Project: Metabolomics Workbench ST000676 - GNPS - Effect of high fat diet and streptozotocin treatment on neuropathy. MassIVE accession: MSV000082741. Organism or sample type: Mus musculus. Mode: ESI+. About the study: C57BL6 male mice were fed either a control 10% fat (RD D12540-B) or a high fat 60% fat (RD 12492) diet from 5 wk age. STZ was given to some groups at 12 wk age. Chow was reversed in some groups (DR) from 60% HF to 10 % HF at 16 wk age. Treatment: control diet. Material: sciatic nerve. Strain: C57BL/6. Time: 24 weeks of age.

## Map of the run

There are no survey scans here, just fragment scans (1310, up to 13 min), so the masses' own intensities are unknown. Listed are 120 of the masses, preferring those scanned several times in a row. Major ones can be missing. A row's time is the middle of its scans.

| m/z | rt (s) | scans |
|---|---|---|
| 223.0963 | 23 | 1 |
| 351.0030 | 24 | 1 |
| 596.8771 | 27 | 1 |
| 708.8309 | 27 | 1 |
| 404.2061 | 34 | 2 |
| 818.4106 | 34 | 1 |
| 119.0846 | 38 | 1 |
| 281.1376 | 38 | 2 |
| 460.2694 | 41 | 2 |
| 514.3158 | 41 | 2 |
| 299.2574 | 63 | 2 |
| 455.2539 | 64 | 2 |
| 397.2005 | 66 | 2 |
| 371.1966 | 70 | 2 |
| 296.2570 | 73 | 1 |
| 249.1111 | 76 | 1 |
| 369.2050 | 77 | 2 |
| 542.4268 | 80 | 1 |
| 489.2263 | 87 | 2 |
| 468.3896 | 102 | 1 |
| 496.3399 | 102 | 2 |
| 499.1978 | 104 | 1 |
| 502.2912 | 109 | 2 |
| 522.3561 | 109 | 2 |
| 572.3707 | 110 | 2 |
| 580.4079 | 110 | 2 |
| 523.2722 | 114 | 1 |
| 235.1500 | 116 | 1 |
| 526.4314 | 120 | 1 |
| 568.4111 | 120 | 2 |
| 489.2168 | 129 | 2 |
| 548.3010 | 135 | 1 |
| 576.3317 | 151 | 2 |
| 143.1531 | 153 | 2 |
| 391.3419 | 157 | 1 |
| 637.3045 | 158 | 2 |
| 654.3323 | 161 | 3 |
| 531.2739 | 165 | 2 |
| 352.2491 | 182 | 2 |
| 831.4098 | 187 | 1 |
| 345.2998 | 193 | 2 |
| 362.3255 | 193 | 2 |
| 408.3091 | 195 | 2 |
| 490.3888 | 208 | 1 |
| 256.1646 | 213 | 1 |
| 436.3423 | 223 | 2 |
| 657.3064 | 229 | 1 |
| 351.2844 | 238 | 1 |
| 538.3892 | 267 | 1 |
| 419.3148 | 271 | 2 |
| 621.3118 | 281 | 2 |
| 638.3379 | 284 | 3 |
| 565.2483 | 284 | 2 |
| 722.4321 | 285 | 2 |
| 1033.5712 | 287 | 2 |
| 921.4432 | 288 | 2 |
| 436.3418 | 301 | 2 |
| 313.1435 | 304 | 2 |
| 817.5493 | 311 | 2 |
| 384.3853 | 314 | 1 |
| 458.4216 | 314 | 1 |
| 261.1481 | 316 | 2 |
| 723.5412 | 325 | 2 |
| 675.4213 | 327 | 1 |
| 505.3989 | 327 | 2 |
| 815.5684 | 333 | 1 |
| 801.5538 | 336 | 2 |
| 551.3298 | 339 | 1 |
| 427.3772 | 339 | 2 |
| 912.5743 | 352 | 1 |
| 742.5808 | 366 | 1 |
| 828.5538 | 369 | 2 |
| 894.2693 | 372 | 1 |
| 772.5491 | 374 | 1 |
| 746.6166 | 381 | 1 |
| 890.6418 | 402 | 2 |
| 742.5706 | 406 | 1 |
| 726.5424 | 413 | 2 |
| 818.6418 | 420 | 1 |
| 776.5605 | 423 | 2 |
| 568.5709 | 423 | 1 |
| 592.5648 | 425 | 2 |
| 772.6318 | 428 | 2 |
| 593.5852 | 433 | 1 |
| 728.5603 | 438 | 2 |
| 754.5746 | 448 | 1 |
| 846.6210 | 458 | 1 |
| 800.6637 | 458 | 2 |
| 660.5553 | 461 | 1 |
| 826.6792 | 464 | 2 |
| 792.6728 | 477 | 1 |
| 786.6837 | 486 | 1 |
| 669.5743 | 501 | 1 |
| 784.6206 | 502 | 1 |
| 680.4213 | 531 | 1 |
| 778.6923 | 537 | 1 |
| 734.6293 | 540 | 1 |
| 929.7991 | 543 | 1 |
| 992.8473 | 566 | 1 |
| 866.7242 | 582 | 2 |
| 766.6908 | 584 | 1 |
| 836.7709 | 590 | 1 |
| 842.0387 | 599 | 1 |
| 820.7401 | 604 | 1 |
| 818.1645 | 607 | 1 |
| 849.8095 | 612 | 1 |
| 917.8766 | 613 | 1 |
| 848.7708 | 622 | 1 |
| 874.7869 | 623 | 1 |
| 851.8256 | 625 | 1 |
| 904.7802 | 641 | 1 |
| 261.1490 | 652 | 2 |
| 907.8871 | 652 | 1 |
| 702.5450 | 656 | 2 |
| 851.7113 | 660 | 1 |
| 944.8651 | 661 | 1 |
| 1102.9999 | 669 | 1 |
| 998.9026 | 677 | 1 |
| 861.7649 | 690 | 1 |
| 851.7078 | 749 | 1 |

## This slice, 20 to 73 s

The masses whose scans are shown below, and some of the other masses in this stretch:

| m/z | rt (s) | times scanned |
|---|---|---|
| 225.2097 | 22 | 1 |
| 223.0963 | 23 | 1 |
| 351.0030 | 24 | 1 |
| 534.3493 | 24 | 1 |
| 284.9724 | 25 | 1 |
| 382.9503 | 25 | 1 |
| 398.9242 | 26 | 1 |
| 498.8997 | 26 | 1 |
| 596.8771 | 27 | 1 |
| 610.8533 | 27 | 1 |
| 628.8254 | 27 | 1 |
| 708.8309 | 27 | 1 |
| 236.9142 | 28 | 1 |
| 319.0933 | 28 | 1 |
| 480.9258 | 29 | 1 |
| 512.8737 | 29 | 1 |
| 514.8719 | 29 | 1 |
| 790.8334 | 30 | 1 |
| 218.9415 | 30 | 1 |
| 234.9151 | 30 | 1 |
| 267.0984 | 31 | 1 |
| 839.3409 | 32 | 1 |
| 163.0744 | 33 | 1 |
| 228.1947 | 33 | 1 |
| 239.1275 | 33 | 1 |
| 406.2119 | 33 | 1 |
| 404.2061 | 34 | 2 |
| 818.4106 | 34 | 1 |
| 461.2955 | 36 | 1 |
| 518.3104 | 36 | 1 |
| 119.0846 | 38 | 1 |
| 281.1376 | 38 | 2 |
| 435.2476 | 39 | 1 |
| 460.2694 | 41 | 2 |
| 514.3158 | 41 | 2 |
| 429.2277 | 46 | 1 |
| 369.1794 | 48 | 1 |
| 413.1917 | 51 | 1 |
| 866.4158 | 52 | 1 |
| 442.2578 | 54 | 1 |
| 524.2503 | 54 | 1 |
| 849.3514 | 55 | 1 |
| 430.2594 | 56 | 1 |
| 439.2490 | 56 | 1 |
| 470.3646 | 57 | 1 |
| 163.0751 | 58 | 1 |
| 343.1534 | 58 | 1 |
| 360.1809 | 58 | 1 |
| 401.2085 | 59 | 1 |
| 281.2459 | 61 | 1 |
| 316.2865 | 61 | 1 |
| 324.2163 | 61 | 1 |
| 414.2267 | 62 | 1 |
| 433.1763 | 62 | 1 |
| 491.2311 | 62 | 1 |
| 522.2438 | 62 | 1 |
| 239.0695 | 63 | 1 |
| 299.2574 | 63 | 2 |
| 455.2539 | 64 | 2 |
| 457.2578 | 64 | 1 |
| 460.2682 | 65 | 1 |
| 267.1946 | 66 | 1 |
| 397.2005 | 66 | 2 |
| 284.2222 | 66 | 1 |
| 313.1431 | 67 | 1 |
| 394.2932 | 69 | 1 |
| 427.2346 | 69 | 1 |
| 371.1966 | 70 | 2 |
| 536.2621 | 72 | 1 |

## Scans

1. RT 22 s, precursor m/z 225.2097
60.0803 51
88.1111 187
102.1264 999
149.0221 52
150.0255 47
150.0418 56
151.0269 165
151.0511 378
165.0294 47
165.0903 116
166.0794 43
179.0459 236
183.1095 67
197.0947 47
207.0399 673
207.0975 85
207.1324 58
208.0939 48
Unassigned.

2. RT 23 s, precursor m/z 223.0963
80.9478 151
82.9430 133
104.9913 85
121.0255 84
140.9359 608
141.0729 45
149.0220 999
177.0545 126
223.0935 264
C12H15O4+; most likely C12H14O4 as [M+H]+. No structure assigned.
Annotated peaks: 223.0935: precursor | 177.0545: C10H9O3+ (loss of C2H6O) | 149.0220: C8H5O3+ (loss of C4H10O)
Candidates for C12H14O4 [M+H]+, with the chance of each: Diethyl phthalate, CCOC(=O)c1ccccc1C(=O)OCC 28% | Monobutyl phthalate, CCCCOC(=O)c1ccccc1C(=O)O 20% | none of these 52%

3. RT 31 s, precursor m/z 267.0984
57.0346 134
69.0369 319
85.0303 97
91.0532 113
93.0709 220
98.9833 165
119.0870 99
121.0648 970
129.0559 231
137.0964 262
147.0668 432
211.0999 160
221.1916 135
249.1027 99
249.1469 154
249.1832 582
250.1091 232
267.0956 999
By mass alone: 137.0964 C9H13O+, 121.0648 C8H9O+, 91.0532 C7H7+.

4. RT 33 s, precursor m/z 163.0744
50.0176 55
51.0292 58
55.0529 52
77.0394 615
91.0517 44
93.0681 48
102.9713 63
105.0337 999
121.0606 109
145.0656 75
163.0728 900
Candidate ion formulas, none certain: C10H11O2+, score 0.82. Under C10H11O2+: fragment formulas: 105.0337 C7H5O+, 77.0394 C6H5+, 55.0529 C4H7+.

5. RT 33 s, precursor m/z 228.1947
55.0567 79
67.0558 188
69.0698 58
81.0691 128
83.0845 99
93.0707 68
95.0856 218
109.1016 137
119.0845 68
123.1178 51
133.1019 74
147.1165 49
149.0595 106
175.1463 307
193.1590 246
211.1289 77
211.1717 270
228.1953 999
Tentatively 13-aminotridec-8-enoic acid, NCCCCC=CCCCCCCC(=O)O or a related isomer (C13H25NO2, [M+H]+).
Annotated peaks: 228.1953: precursor | 193.1590: C13H21O+ (loss of H2O + NH3) | 175.1463: C13H19+ (loss of 2 H2O + NH3) | 147.1165: C11H15+ | 119.0845: C9H11+ | 109.1016: C8H13+ (loss of C5H13NO2) | 95.0856: C7H11+ (loss of C6H15NO2) | 83.0845: C6H11+ (loss of C7H15NO2) | 81.0691: C6H9+ (loss of C7H17NO2) | 69.0698: C5H9+ (loss of C8H17NO2)

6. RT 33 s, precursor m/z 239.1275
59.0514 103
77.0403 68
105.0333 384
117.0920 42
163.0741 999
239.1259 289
C13H19O4+; most likely C13H18O4 as [M+H]+. No structure assigned. Class: Benzene and substituted derivatives. This scan alone may not settle the call.
Annotated peaks: 239.1259: precursor | 163.0741: C10H11O2+ (loss of C3H8O2) | 105.0333: C7H5O+ (loss of C6H14O3)
Candidates for C13H18O4 [M+H]+, with the chance of each: 1-(2-hydroxypropoxy)propan-2-yl benzoate, CC(O)COCC(C)OC(=O)c1ccccc1 16% | 1-(1-hydroxypropan-2-yloxy)propan-2-yl benzoate, CC(CO)OCC(C)OC(=O)c1ccccc1 5% | 2-(2-hydroxypropoxy)propyl benzoate, CC(O)COC(C)COC(=O)c1ccccc1 3% | 3-(3-hydroxypropoxy)propyl benzoate, O=C(OCCCOCCCO)c1ccccc1 3% | none of these 73%

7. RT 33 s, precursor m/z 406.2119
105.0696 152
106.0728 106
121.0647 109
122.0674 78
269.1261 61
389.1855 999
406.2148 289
Precursor loses NH3 to 389.1855. By mass alone: 105.0696 C8H9+.

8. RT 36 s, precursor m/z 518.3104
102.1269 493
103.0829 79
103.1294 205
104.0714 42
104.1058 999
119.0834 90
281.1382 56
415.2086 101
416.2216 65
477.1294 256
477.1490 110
By mass alone: 104.1058 C5H14NO+, 102.1269 C6H16N+. Possible markers: 104.1058 (choline). Candidate ion formulas, none certain: C29H44NO7+, score 0.17.

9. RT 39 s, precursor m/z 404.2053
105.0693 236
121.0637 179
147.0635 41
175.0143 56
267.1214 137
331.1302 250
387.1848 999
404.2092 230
C22H30NO6+; most likely C22H26O6 as [M+NH4]+. No structure assigned. Some main peaks are unassigned, so the spectrum may be mixed.

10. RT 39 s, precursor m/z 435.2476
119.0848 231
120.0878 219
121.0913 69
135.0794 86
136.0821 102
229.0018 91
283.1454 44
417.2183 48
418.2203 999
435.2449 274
Precursor loses NH3 to 418.2203. By mass alone: 119.0848 C9H11+.

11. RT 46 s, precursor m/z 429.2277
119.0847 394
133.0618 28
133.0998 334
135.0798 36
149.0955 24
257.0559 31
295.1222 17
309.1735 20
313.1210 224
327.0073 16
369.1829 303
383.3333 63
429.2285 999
C25H33O6+; most likely C25H32O6 as [M+H]+. No structure assigned.
Annotated peaks: 429.2285: precursor | 313.1210: C22H17O2+ | 149.0955: C10H13O+ | 135.0798: C9H11O+ | 133.0998: C10H13+ | 119.0847: C9H11+
Candidates for C25H32O6 [M+H]+, with the chance of each: Cc1ccc(C2OC3COC(c4ccc(C(C)C)cc4)OC3C(C(O)CO)O2)cc1C 12% | Cc1ccc(C2OCC3OC(c4ccc(C(C)C)cc4)OC(C(O)CO)C3O2)cc1C 6% | none of these 82%

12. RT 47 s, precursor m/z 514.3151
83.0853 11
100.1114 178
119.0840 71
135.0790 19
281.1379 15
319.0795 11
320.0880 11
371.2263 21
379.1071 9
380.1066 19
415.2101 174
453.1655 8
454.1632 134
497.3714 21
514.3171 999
By mass alone: 100.1114 C6H14N+, 83.0853 C6H11+.

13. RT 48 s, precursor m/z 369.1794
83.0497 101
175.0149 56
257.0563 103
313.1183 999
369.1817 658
Tentative composition C21H25N2O4+.
Annotated peaks: 369.1817: precursor | 313.1183: C17H17N2O4+ (loss of C4H8) | 257.0563: C13H9N2O4+ (loss of C8H16) | 83.0497: C5H7O+

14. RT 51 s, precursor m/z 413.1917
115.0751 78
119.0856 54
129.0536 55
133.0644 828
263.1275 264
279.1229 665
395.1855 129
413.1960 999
By mass alone: 119.0856 C9H11+. Candidate ion formulas, none certain: C19H29N2O8+, score 0.18.

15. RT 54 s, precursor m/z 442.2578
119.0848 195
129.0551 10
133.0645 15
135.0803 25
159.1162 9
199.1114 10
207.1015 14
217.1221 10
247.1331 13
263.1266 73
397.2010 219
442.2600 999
Tentative composition C26H36NO5+.
Annotated peaks: 442.2600: precursor | 397.2010: C24H29O5+ (loss of C2H7N) | 263.1266: C15H19O4+ (loss of C11H17NO) | 247.1331: C15H19O3+ (loss of C11H17NO2) | 217.1221: C14H17O2+ | 207.1015: C12H15O3+ | 199.1114: C14H15O+ | 159.1162: C12H15+ | 135.0803: C9H11O+ | 133.0645: C9H9O+ | 129.0551: C6H9O3+ | 119.0848: C9H11+

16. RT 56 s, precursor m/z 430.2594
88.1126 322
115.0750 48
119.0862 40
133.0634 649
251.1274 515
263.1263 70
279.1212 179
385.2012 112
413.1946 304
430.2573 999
Precursor loses C2H7N to 385.2012. Candidate ion formulas, none certain: C25H36NO5+, score 0.69. Under C25H36NO5+: assigned ions: 385.2012 C23H29O5+, 279.1212 C15H19O5+, 263.1263 C15H19O4+, 251.1274 C14H19O4+, 133.0634 C9H9O+, 119.0862 C9H11+, 115.0750 C6H11O2+, 88.1126 C5H14N+.

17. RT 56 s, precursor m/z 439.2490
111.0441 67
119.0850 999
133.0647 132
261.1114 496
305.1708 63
Tentative composition C27H35O5+.
Annotated peaks: 261.1114: C15H17O4+ (loss of C12H18O) | 133.0647: C9H9O+ | 119.0850: C9H11+ | 111.0441: C6H7O2+

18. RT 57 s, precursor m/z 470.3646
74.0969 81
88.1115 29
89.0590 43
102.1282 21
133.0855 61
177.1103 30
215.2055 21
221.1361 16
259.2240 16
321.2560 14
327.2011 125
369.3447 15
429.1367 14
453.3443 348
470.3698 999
Tentative composition C23H52NO8+.

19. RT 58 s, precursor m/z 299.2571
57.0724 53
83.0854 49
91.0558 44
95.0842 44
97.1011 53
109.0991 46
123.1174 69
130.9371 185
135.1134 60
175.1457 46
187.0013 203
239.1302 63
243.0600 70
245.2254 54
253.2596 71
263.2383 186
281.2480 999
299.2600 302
C18H35O3+; most likely C18H34O3 as [M+H]+. No structure assigned. This scan alone may not settle the call.
Annotated peaks: 299.2600: precursor | 281.2480: C18H33O2+ (loss of H2O) | 245.2254: C18H29+ (loss of 3 H2O) | 123.1174: C9H15+ (loss of C9H20O3) | 97.1011: C7H13+ | 95.0842: C7H11+ | 83.0854: C6H11+
Candidates for C18H34O3 [M+H]+, with the chance of each: 10-Oxooctadecanoic acid, CCCCCCCCC(=O)CCCCCCCCC(=O)O 10% | 12-Oxooctadecanoic acid, CCCCCCC(=O)CCCCCCCCCCC(=O)O 6% | 4-Oxooctadecanoic acid, CCCCCCCCCCCCCCC(=O)CCC(=O)O 3% | none of these 81%

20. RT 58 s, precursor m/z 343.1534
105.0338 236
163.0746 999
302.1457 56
[M+H]+ of C20H22O5; best candidate, uncertain: Di(propylene glycol) dibenzoate, CC(COCC(C)OC(=O)c1ccccc1)OC(=O)c1ccccc1. Class: Benzene and substituted derivatives.
Annotated peaks: 163.0746: C10H11O2+ (loss of C10H12O3) | 105.0338: C7H5O+
Candidates for C20H22O5 [M+H]+, with the chance of each: Di(propylene glycol) dibenzoate, CC(COCC(C)OC(=O)c1ccccc1)OC(=O)c1ccccc1 69% | 2-(2-benzoyloxypropoxy)propyl benzoate, CC(COC(=O)c1ccccc1)OCC(C)OC(=O)c1ccccc1 9% | 3-(3-benzoyloxypropoxy)propyl benzoate, O=C(OCCCOCCCOC(=O)c1ccccc1)c1ccccc1 8% | 2-(1-benzoyloxypropan-2-yloxy)propyl benzoate, CC(COC(=O)c1ccccc1)OC(C)COC(=O)c1ccccc1 8% | none of these 6%

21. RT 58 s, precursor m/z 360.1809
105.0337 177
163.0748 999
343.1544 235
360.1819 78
Appears at about the same time as scan 20, and together they fit one molecule, C20H22O5, as [M+H]+ there and [M+NH4]+ here. Tentatively Di(propylene glycol) dibenzoate, CC(COCC(C)OC(=O)c1ccccc1)OC(=O)c1ccccc1 or a related isomer (C20H22O5, [M+NH4]+).
Annotated peaks: 360.1819: precursor | 343.1544: C20H23O5+ (loss of NH3) | 163.0748: C10H11O2+ (loss of C10H15NO3) | 105.0337: C7H5O+
Candidates for C20H22O5 [M+NH4]+, with the chance of each: Di(propylene glycol) dibenzoate, CC(COCC(C)OC(=O)c1ccccc1)OC(=O)c1ccccc1 40% | 3-(3-benzoyloxypropoxy)propyl benzoate, O=C(OCCCOCCCOC(=O)c1ccccc1)c1ccccc1 8% | 2-(2-benzoyloxypropoxy)propyl benzoate, CC(COC(=O)c1ccccc1)OCC(C)OC(=O)c1ccccc1 4% | 2-(1-benzoyloxypropan-2-yloxy)propyl benzoate, CC(COC(=O)c1ccccc1)OC(C)COC(=O)c1ccccc1 3% | none of these 45%

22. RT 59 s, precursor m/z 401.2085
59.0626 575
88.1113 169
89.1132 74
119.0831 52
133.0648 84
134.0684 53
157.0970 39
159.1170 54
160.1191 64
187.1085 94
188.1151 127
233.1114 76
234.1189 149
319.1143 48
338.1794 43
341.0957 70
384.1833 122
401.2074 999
By mass alone: 159.1170 C12H15+, 88.1113 C5H14N+.

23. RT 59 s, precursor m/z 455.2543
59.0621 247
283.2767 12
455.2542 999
Ion formula C26H35N2O5+; adduct and structure open. Another ion of the same compound would help confirm this.

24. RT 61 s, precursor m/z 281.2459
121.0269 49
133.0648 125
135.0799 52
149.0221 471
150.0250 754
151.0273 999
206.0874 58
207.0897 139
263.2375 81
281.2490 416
Ion formula C18H33O2+; adduct and structure open. Possibly formed in the source. Some main peaks are unassigned, so the spectrum may be mixed.

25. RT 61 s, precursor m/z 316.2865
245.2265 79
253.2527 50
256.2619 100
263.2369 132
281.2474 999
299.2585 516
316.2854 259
C18H38NO3+; most likely C18H34O3 as [M+NH4]+. No structure assigned. Class: Fatty Acyls.
Annotated peaks: 316.2854: precursor | 299.2585: C18H35O3+ (loss of NH3) | 281.2474: C18H33O2+ (loss of H2O + NH3) | 263.2369: C18H31O+ (loss of 2 H2O + NH3) | 256.2619: C16H34NO+ (loss of C2H4O2) | 253.2527: C17H33O+ (loss of CH5NO2) | 245.2265: C18H29+

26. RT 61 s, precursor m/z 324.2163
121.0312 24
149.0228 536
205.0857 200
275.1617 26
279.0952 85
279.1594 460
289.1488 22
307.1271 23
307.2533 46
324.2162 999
Ion formula C18H30NO4+; adduct and structure open. This scan alone may not settle the call.
Annotated peaks: 324.2162: precursor | 279.1594: C16H23O4+ (loss of C2H7N) | 275.1617: C17H23O3+ | 149.0228: C8H5O3+

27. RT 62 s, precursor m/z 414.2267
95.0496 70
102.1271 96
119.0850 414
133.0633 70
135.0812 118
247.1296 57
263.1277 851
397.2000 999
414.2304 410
C24H32NO5+; most likely C24H28O5 as [M+NH4]+. No structure assigned.
Annotated peaks: 414.2304: precursor | 397.2000: C24H29O5+ (loss of NH3) | 263.1277: C15H19O4+ (loss of C9H13NO) | 133.0633: C9H9O+ | 119.0850: C9H11+ | 95.0496: C6H7O+

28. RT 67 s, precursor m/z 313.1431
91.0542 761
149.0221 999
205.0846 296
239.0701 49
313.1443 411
Likely Benzyl butyl phthalate, CCCCOC(=O)c1ccccc1C(=O)OCc1ccccc1 or a close isomer (C19H20O4, [M+H]+). Class: Benzene and substituted derivatives.
Annotated peaks: 313.1443: precursor | 239.0701: C15H11O3+ (loss of C4H10O) | 205.0846: C12H13O3+ (loss of C7H8O) | 149.0221: C8H5O3+ (loss of C11H16O) | 91.0542: C7H7+

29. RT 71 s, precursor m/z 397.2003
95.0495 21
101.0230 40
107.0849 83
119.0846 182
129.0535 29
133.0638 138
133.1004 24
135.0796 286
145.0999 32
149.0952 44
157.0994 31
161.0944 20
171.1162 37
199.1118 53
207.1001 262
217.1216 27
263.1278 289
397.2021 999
Comes out with scan 27, and together they fit one molecule, C24H28O5, as [M+NH4]+ there and [M+H]+ here. The ion is then C24H29O5+.
Annotated peaks: 397.2021: precursor | 263.1278: C15H19O4+ (loss of C9H10O) | 217.1216: C14H17O2+ (loss of C10H12O3) | 207.1001: C12H15O3+ (loss of C12H14O2) | 199.1118: C14H15O+ (loss of C10H14O4) | 171.1162: C13H15+ | 161.0944: C11H13O+ | 157.0994: C12H13+ | 149.0952: C10H13O+ | 145.0999: C11H13+ | 135.0796: C9H11O+ | 133.1004: C10H13+ | 133.0638: C9H9O+ | 129.0535: C6H9O3+ | 119.0846: C9H11+ | 107.0849: C8H11+ | 101.0230: C4H5O3+ | 95.0495: C6H7O+
Candidates for C24H30O6 [M+H-H2O]+, with the chance of each: Dimethyldibenzylidene sorbitol, Cc1ccc(C2OC3COC(c4ccc(C)c(C)c4)OC3C(C(O)CO)O2)cc1C 10% | Cc1cc(C)cc(C2OC3COC(c4cc(C)cc(C)c4)OC3C(C(O)CO)O2)c1 3% | none of these 87%

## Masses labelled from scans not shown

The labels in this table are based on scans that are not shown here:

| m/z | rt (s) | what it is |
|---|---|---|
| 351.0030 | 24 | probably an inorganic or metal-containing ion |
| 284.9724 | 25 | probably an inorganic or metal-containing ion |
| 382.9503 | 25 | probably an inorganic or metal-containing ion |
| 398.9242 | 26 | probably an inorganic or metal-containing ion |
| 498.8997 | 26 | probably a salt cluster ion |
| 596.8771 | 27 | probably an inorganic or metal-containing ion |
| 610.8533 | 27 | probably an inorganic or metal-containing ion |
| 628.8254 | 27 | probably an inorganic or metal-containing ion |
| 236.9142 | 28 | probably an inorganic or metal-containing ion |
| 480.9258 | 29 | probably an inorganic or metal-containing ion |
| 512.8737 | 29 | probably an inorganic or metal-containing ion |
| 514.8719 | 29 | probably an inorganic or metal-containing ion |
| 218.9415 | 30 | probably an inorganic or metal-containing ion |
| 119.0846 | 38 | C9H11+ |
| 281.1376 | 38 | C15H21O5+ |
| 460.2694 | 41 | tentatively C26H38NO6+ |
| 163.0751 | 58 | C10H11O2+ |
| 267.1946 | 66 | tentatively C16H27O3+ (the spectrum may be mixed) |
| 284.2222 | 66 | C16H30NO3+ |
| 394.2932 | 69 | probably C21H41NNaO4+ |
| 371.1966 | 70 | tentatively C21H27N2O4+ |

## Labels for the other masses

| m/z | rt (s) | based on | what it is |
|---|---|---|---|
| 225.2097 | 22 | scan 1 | no label |
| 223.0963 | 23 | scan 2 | probably C12H14O4 [M+H]+ |
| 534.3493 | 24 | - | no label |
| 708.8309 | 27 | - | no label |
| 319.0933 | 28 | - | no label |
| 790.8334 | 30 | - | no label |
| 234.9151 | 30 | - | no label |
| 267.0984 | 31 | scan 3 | no label |
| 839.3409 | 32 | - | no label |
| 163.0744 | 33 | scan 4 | no label |
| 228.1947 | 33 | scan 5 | tentatively 13-aminotridec-8-enoic acid or an isomer, C13H25NO2 [M+H]+ |
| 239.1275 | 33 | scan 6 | probably C13H18O4 [M+H]+ |
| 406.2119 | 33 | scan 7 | no label |
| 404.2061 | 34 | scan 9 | probably C22H26O6 [M+NH4]+ (the spectrum may be mixed) |
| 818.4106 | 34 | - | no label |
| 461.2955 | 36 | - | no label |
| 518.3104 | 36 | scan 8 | no label |
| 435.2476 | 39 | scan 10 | no label |
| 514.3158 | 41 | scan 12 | no label |
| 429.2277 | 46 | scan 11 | probably C25H32O6 [M+H]+ |
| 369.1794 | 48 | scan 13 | tentatively C21H25N2O4+ |
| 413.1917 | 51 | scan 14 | no label |
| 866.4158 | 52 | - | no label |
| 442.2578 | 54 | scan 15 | tentatively C26H36NO5+ |
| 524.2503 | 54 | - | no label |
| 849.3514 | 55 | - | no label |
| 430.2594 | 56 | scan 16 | no label |
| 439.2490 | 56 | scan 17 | tentatively C27H35O5+ |
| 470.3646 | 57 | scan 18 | tentatively C23H52NO8+ |
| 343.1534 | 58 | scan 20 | tentatively Di(propylene glycol) dibenzoate, C20H22O5 [M+H]+, usually a lab contaminant |
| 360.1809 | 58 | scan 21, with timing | probably [M+NH4]+ of the molecule that gives 343.1534 (tentatively Di(propylene glycol) dibenzoate), usually a lab contaminant |
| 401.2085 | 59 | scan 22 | no label |
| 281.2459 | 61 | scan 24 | probably C18H33O2+ (the spectrum may be mixed) |
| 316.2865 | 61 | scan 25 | probably C18H34O3 [M+NH4]+ |
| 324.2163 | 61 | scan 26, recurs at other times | probably C18H30NO4+ (perhaps background, or a peak's tail) |
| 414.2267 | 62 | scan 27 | probably C24H28O5 [M+NH4]+ |
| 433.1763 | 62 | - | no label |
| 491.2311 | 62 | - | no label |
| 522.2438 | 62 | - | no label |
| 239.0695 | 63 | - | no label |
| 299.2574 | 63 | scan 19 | probably C18H34O3 [M+H]+ |
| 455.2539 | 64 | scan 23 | probably C26H35N2O5+ |
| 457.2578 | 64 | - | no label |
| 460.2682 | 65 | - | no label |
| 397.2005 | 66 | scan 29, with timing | probably [M+H]+ of the molecule that gives 414.2267 (C24H28O5) |
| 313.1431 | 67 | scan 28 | likely Benzyl butyl phthalate or an isomer, C19H20O4 [M+H]+, usually a lab contaminant |
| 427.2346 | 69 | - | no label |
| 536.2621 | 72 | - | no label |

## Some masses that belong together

- At 58 s, 2 masses probably come from one molecule, tentatively Di(propylene glycol) dibenzoate (C20H22O5), usually a lab contaminant: 343.1534 [M+H]+ and 360.1809 [M+NH4]+.
- At 62 s, 2 masses probably come from one molecule, C24H28O5: 414.2267 [M+NH4]+ and 397.2005 [M+H]+.